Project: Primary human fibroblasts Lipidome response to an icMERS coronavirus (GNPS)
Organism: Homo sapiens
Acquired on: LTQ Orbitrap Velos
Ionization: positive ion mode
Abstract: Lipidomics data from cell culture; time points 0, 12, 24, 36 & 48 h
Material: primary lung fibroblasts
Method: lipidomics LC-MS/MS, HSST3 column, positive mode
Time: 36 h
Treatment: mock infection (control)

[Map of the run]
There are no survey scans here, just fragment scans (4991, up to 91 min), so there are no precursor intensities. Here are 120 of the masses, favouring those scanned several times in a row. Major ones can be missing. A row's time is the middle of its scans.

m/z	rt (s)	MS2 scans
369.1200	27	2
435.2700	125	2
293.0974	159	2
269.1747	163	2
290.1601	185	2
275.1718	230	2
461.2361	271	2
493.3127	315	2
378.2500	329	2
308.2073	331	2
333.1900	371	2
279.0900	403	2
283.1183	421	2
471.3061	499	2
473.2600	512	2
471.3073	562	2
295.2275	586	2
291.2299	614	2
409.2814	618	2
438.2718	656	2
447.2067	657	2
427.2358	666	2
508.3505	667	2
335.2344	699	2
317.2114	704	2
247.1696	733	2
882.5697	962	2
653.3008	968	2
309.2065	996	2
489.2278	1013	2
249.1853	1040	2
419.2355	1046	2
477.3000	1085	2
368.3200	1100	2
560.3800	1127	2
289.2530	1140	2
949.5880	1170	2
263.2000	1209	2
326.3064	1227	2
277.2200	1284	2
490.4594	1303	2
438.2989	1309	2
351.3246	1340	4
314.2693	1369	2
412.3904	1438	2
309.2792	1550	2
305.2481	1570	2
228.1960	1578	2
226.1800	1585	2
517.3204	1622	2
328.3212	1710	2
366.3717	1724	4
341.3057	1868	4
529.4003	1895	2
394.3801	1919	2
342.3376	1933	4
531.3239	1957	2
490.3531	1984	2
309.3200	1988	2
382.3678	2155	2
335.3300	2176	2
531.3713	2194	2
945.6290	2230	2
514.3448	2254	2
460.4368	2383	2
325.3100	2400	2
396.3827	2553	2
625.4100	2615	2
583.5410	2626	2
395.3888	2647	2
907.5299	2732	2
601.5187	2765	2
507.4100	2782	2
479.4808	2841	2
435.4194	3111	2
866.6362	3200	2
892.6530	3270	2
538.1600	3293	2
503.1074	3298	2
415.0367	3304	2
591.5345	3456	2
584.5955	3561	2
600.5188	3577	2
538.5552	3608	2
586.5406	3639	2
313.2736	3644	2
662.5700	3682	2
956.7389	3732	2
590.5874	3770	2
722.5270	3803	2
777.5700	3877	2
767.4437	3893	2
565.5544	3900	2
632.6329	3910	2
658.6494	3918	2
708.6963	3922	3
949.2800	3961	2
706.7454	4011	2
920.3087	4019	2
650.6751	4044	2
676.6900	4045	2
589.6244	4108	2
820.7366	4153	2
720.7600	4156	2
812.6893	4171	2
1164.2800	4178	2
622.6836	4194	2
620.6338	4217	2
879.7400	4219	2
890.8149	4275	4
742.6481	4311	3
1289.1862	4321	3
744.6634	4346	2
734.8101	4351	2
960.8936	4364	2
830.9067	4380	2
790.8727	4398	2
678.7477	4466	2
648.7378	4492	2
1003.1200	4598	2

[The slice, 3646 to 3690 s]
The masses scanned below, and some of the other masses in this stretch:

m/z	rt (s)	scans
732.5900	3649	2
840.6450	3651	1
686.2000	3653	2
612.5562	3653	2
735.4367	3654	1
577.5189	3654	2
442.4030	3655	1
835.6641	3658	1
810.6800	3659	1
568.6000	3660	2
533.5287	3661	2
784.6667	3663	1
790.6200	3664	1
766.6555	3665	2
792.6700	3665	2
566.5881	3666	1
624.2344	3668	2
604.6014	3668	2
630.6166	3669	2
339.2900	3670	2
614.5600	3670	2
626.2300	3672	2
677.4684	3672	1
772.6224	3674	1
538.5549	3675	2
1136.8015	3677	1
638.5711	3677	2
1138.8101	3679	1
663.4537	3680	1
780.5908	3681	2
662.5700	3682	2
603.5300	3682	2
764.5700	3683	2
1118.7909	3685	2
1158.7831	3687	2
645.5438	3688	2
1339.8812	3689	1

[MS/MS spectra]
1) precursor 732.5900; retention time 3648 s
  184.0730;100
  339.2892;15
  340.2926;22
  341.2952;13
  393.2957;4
Level 3: PC O-33:1 | C41H82NO7P | [M+H]+.
Peak assignments:
339.2892: C21H39O3+
184.0730: C5H15NO4P+

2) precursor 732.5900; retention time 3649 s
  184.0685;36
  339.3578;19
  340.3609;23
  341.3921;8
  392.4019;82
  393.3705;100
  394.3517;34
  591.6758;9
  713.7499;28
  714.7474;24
The ion is C41H83NO7P+. Class: Glycerophospholipids. A better scan would help confirm this.
Peak assignments:
393.3705: C26H49O2+

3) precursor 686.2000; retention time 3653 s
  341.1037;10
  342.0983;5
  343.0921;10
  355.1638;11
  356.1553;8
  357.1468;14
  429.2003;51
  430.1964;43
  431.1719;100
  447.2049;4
Likely siloxane background ion. A better scan would help confirm this.

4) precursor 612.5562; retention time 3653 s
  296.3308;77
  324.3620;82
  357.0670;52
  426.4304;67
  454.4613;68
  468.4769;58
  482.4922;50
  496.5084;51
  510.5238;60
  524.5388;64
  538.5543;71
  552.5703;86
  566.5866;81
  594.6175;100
The ion is C37H74NO5+.
Peak assignments:
538.5543: C35H72NO2+ (loss of C2H2O3)
524.5388: C34H70NO2+ (loss of C3H4O3)
510.5238: C33H68NO2+ (loss of C4H6O3)
496.5084: C32H66NO2+ (loss of C5H8O3)
482.4922: C31H64NO2+ (loss of C6H10O3)
468.4769: C30H62NO2+ (loss of C7H12O3)
454.4613: C29H60NO2+ (loss of C8H14O3)
426.4304: C27H56NO2+ (loss of C10H18O3)
324.3620: C22H46N+
296.3308: C20H42N+

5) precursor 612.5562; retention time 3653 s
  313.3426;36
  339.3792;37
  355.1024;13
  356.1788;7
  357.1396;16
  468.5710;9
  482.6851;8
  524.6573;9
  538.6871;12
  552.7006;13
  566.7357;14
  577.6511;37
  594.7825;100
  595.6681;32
The ion is C37H74NO5+. A better scan would help confirm this. Some main peaks are unassigned, so the spectrum may be mixed.

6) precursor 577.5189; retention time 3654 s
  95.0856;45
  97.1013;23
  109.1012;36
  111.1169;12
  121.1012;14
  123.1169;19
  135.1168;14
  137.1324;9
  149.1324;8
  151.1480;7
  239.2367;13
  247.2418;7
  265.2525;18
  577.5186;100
The ion is C37H69O4+.
Peak assignments:
577.5186: precursor
265.2525: C18H33O+
247.2418: C18H31+
239.2367: C16H31O+
151.1480: C11H19+
149.1324: C11H17+
137.1324: C10H17+
135.1168: C10H15+
123.1169: C9H15+
121.1012: C9H13+
111.1169: C8H15+
109.1012: C8H13+
97.1013: C7H13+
95.0856: C7H11+

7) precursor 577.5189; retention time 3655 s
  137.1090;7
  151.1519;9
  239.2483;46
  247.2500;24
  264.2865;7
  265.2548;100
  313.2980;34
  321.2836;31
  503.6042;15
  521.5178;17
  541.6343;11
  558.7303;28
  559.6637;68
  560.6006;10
Best ion formula, uncertain: C37H69O4+.

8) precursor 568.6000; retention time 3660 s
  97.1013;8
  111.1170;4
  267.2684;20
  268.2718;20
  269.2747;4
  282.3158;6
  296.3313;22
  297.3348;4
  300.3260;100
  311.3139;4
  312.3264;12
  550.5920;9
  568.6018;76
Tentative formulas, best first: C37H78NO2+ 0.76. The first would be C37H77NO2 as [M+H]+. If C37H78NO2+: peaks explained: 550.5920 C37H76NO+, 312.3264 C20H42NO+, 300.3260 C19H42NO+, 296.3313 C20H42N+, 282.3158 C19H40N+, 267.2684 C18H35O+, 111.1170 C8H15+, 97.1013 C7H13+.

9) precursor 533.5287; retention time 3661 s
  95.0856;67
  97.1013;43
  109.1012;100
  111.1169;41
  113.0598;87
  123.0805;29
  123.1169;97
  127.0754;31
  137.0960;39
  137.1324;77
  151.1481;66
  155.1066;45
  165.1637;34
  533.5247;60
C36H69O2+; most likely C36H68O2 as [M+H]+. No structure assigned.
Peak assignments:
533.5247: precursor
165.1637: C12H21+
155.1066: C9H15O2+
151.1481: C11H19+
137.1324: C10H17+
137.0960: C9H13O+
127.0754: C7H11O2+
123.1169: C9H15+
123.0805: C8H11O+
113.0598: C6H9O2+
111.1169: C8H15+
109.1012: C8H13+
97.1013: C7H13+
95.0856: C7H11+

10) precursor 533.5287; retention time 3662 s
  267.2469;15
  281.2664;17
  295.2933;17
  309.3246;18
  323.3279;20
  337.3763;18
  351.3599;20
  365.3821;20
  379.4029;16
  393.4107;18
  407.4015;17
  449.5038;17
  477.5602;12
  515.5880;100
The ion is C36H69O2+. A better scan would help confirm this. Some main peaks are unassigned, so the spectrum may be mixed.

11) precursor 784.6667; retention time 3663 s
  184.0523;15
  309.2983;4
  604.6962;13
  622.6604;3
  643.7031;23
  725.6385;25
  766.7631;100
Best ion formula, uncertain: C46H90NO8+. A better scan would help confirm this. Some main peaks are unassigned, so the spectrum may be mixed.

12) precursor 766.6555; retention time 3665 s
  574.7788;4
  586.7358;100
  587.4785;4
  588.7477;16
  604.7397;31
The ion is C46H88NO7+. A better scan would help confirm this. Some main peaks are unassigned, so the spectrum may be mixed.

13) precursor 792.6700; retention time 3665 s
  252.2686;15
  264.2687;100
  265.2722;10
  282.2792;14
C48H90NO7+; most likely C48H91NO8 as [M+H-H2O]+. No structure assigned.
Peak assignments:
282.2792: C18H36NO+
264.2687: C18H34N+
252.2686: C17H34N+

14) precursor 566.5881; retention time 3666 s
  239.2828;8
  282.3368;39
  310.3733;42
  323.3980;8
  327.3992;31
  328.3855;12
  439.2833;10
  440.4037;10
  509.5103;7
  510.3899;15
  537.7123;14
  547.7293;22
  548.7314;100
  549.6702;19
Best ion formula, uncertain: C37H76NO2+. A better scan would help confirm this.

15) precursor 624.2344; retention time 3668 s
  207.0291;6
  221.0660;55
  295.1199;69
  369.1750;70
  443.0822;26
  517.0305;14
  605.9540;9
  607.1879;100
Likely siloxane background ion. A better scan would help confirm this.

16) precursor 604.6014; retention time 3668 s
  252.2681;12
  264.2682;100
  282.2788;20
Level 3: Cer 18:1;O2/22:0 | C40H79NO3 | [M+H-H2O]+.
Peak assignments:
282.2788: C18H36NO+
264.2682: C18H34N+
252.2681: C17H34N+

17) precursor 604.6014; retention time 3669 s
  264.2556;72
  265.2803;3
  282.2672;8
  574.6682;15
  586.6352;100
The ion is C40H78NO2+. A better scan would help confirm this. Some main peaks are unassigned, so the spectrum may be mixed.

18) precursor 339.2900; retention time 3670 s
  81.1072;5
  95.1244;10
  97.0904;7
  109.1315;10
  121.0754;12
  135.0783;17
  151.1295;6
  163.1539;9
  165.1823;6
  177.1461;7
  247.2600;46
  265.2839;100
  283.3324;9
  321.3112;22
The ion is C21H39O3+. A better scan would help confirm this. Some main peaks are unassigned, so the spectrum may be mixed.

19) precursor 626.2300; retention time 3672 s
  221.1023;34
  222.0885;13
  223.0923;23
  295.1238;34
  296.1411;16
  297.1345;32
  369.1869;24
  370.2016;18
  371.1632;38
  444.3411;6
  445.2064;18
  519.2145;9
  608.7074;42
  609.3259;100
Likely siloxane background ion. A better scan would help confirm this.

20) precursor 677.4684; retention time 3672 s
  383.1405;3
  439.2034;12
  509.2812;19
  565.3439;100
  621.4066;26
Best ion formula, uncertain: C43H66O4P+.
Peak assignments:
621.4066: C39H58O4P+ (loss of C4H8)
565.3439: C35H50O4P+ (loss of C8H16)
509.2812: C31H42O4P+ (loss of C12H24)
439.2034: C26H32O4P+

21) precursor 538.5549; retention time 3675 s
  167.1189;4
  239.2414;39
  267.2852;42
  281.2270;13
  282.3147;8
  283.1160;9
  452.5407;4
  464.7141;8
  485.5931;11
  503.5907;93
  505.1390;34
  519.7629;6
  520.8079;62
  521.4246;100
Best ion formula, uncertain: C35H72NO2+. A better scan would help confirm this. Some main peaks are unassigned, so the spectrum may be mixed.

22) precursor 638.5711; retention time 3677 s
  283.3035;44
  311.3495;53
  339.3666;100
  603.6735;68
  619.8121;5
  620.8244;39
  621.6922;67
Best ion formula, uncertain: C39H76NO5+. A better scan would help confirm this. Some main peaks are unassigned, so the spectrum may be mixed.

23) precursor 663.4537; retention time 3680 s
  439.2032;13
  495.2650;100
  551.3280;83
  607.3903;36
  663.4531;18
[M+H]+ of C42H63O4P; probably Tris(2,4-di-tert-butylphenyl)phosphate, CC(C)(C)c1ccc(OP(=O)(Oc2ccc(C(C)(C)C)cc2C(C)(C)C)Oc2ccc(C(C)(C)C)cc2C(C)(C)C)c(C(C)(C)C)c1 or a near isomer.
Possible structures for C42H63O4P [M+H]+ (probability):
Tris(2,4-di-tert-butylphenyl)phosphate, CC(C)(C)c1ccc(OP(=O)(Oc2ccc(C(C)(C)C)cc2C(C)(C)C)Oc2ccc(C(C)(C)C)cc2C(C)(C)C)c(C(C)(C)C)c1 0.40
tris(3,5-ditert-butylphenyl) phosphate, CC(C)(C)c1cc(OP(=O)(Oc2cc(C(C)(C)C)cc(C(C)(C)C)c2)Oc2cc(C(C)(C)C)cc(C(C)(C)C)c2)cc(C(C)(C)C)c1 0.04
none of these 0.56
Peak assignments:
663.4531: precursor
607.3903: C38H56O4P+ (loss of C4H8)
551.3280: C34H48O4P+ (loss of C8H16)
495.2650: C30H40O4P+ (loss of C12H24)
439.2032: C26H32O4P+

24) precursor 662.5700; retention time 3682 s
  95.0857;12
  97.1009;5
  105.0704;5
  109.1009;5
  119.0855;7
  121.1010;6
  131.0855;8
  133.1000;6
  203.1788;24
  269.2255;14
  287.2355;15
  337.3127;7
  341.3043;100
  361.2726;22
Tentative: DG 18:0_20:4 (C41H72O5, [M+NH4]+). Chain lengths come from the fragments; sn-positions and double-bond positions are open.
Peak assignments:
361.2726: C23H37O3+
341.3043: C21H41O3+
287.2355: C20H31O+
269.2255: C20H29+
203.1788: C15H23+
133.1000: C10H13+
131.0855: C10H11+
121.1010: C9H13+
119.0855: C9H11+
109.1009: C8H13+
105.0704: C8H9+
97.1009: C7H13+
95.0857: C7H11+

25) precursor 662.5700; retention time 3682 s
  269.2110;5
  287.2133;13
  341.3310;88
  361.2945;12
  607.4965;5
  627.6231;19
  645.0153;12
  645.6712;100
Best ion formula, uncertain: C41H76NO5+. A better scan would help confirm this. Some main peaks are unassigned, so the spectrum may be mixed.

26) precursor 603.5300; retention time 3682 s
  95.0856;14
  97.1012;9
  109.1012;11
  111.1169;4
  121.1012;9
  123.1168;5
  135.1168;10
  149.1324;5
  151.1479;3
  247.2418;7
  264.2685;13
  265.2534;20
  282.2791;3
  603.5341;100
C39H71O4+; most likely C39H72O5 as [M+H-H2O]+. No structure assigned.
Peak assignments:
603.5341: precursor
265.2534: C18H33O+
247.2418: C18H31+
151.1479: C11H19+
149.1324: C11H17+
135.1168: C10H15+
123.1168: C9H15+
121.1012: C9H13+
111.1169: C8H15+
109.1012: C8H13+
97.1012: C7H13+
95.0856: C7H11+

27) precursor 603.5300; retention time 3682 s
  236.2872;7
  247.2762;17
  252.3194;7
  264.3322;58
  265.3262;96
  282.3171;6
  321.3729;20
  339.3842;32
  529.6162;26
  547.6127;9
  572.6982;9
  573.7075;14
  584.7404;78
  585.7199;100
The ion is C39H71O4+. A better scan would help confirm this. Some main peaks are unassigned, so the spectrum may be mixed.

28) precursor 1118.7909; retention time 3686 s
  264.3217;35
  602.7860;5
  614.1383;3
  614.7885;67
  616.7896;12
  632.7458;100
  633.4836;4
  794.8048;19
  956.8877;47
The ion is C60H112NO17+. A better scan would help confirm this. Some main peaks are unassigned, so the spectrum may be mixed.

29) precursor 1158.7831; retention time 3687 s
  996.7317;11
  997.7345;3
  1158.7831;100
[M+Na]+ of C60H113NO18; a weak lead is CCCCCCCCCCCCCC=CC(O)C(COC1OC(CO)C(O)C(OC2OC(CO)C(O)C(O)C2O)C1OC1OC(CO)C(O)C(O)C1O)NC(=O)CCCCCCCCCCCCCCCCCCCCCCC or something close to it.
Possible structures for C60H113NO18 [M+Na]+ (probability):
CCCCCCCCCCCCCC=CC(O)C(COC1OC(CO)C(O)C(OC2OC(CO)C(O)C(O)C2O)C1OC1OC(CO)C(O)C(O)C1O)NC(=O)CCCCCCCCCCCCCCCCCCCCCCC 0.28
CCCCCCCCCCCCCC=CC(O)C(COC1OC(COC2OC(CO)C(OC3OC(CO)C(O)C(O)C3O)C(O)C2O)C(O)C(O)C1O)NC(=O)CCCCCCCCCCCCCCCCCCCCCCC 0.09
CCCCCCCCCCCCCC=CC(O)C(COC1OC(CO)C(OC2OC(CO)C(OC3OC(CO)C(O)C(O)C3O)C(O)C2O)C(O)C1O)NC(=O)CCCCCCCCCCCCCCCCCCCCCCC 0.07
iGb3Cer d18:1/24:0, CCCCCCCCCCCCCC=CC(O)C(COC1OC(CO)C(OC2OC(CO)C(O)C(OC3OC(CO)C(O)C(O)C3O)C2O)C(O)C1O)NC(=O)CCCCCCCCCCCCCCCCCCCCCCC 0.05
none of these 0.51
Peak assignments:
1158.7831: precursor
996.7317: C54H103NNaO13+ (loss of C6H10O5)

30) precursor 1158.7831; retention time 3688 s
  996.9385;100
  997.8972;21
Best ion formula, uncertain: C60H113NNaO18+. A better scan would help confirm this.

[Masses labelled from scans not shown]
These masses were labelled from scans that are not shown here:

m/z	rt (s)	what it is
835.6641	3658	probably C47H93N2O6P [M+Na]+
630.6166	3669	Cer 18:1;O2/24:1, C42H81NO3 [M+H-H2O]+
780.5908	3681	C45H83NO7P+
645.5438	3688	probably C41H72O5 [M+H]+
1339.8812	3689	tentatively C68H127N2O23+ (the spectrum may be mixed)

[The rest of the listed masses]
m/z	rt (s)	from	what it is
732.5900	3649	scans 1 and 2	PC O-33:1, C41H82NO7P [M+H]+
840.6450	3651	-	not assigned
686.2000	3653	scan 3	probably a siloxane background ion
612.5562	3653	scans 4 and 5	C37H74NO5+
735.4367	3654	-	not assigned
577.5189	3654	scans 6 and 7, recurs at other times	C37H69O4+ (perhaps background, or a peak's tail)
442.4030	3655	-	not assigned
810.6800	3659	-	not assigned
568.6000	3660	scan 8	not assigned
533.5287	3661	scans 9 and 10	probably C36H68O2 [M+H]+
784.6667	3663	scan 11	tentatively C46H90NO8+ (the spectrum may be mixed)
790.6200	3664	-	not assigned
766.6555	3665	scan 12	probably C46H88NO7+ (the spectrum may be mixed)
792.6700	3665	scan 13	probably C48H91NO8 [M+H-H2O]+
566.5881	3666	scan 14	tentatively C37H76NO2+
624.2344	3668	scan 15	probably a siloxane background ion
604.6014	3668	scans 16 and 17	Cer 18:1;O2/22:0, C40H79NO3 [M+H-H2O]+
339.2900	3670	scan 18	probably C21H39O3+ (the spectrum may be mixed)
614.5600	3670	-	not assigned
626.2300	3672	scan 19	probably a siloxane background ion
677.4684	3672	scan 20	tentatively C43H66O4P+
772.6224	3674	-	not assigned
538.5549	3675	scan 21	tentatively C35H72NO2+ (the spectrum may be mixed)
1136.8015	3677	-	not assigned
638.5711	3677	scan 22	tentatively C39H76NO5+ (the spectrum may be mixed)
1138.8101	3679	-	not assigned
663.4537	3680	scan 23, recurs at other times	likely Tris(2,4-di-tert-butylphenyl)phosphate or an isomer, C42H63O4P [M+H]+, usually a lab contaminant (perhaps background, or a peak's tail)
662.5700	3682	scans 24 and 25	tentatively DG 18:0_20:4 or an isomer, C41H72O5 [M+NH4]+
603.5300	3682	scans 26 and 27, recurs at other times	probably C39H72O5 [M+H-H2O]+ (perhaps background, or a peak's tail)
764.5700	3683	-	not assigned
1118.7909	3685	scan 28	probably C60H112NO17+ (the spectrum may be mixed)
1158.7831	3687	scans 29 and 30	tentatively CCCCCCCCCCCCCC=CC(O)C(COC1OC(CO)C(O)C(OC2OC(CO)C(O)C(O)C2O)C1OC1OC(CO)C(O)C(O)C1O)NC(=O)CCCCCCCCCCCCCCCCCCCCCCC or an isomer, C60H113NO18 [M+Na]+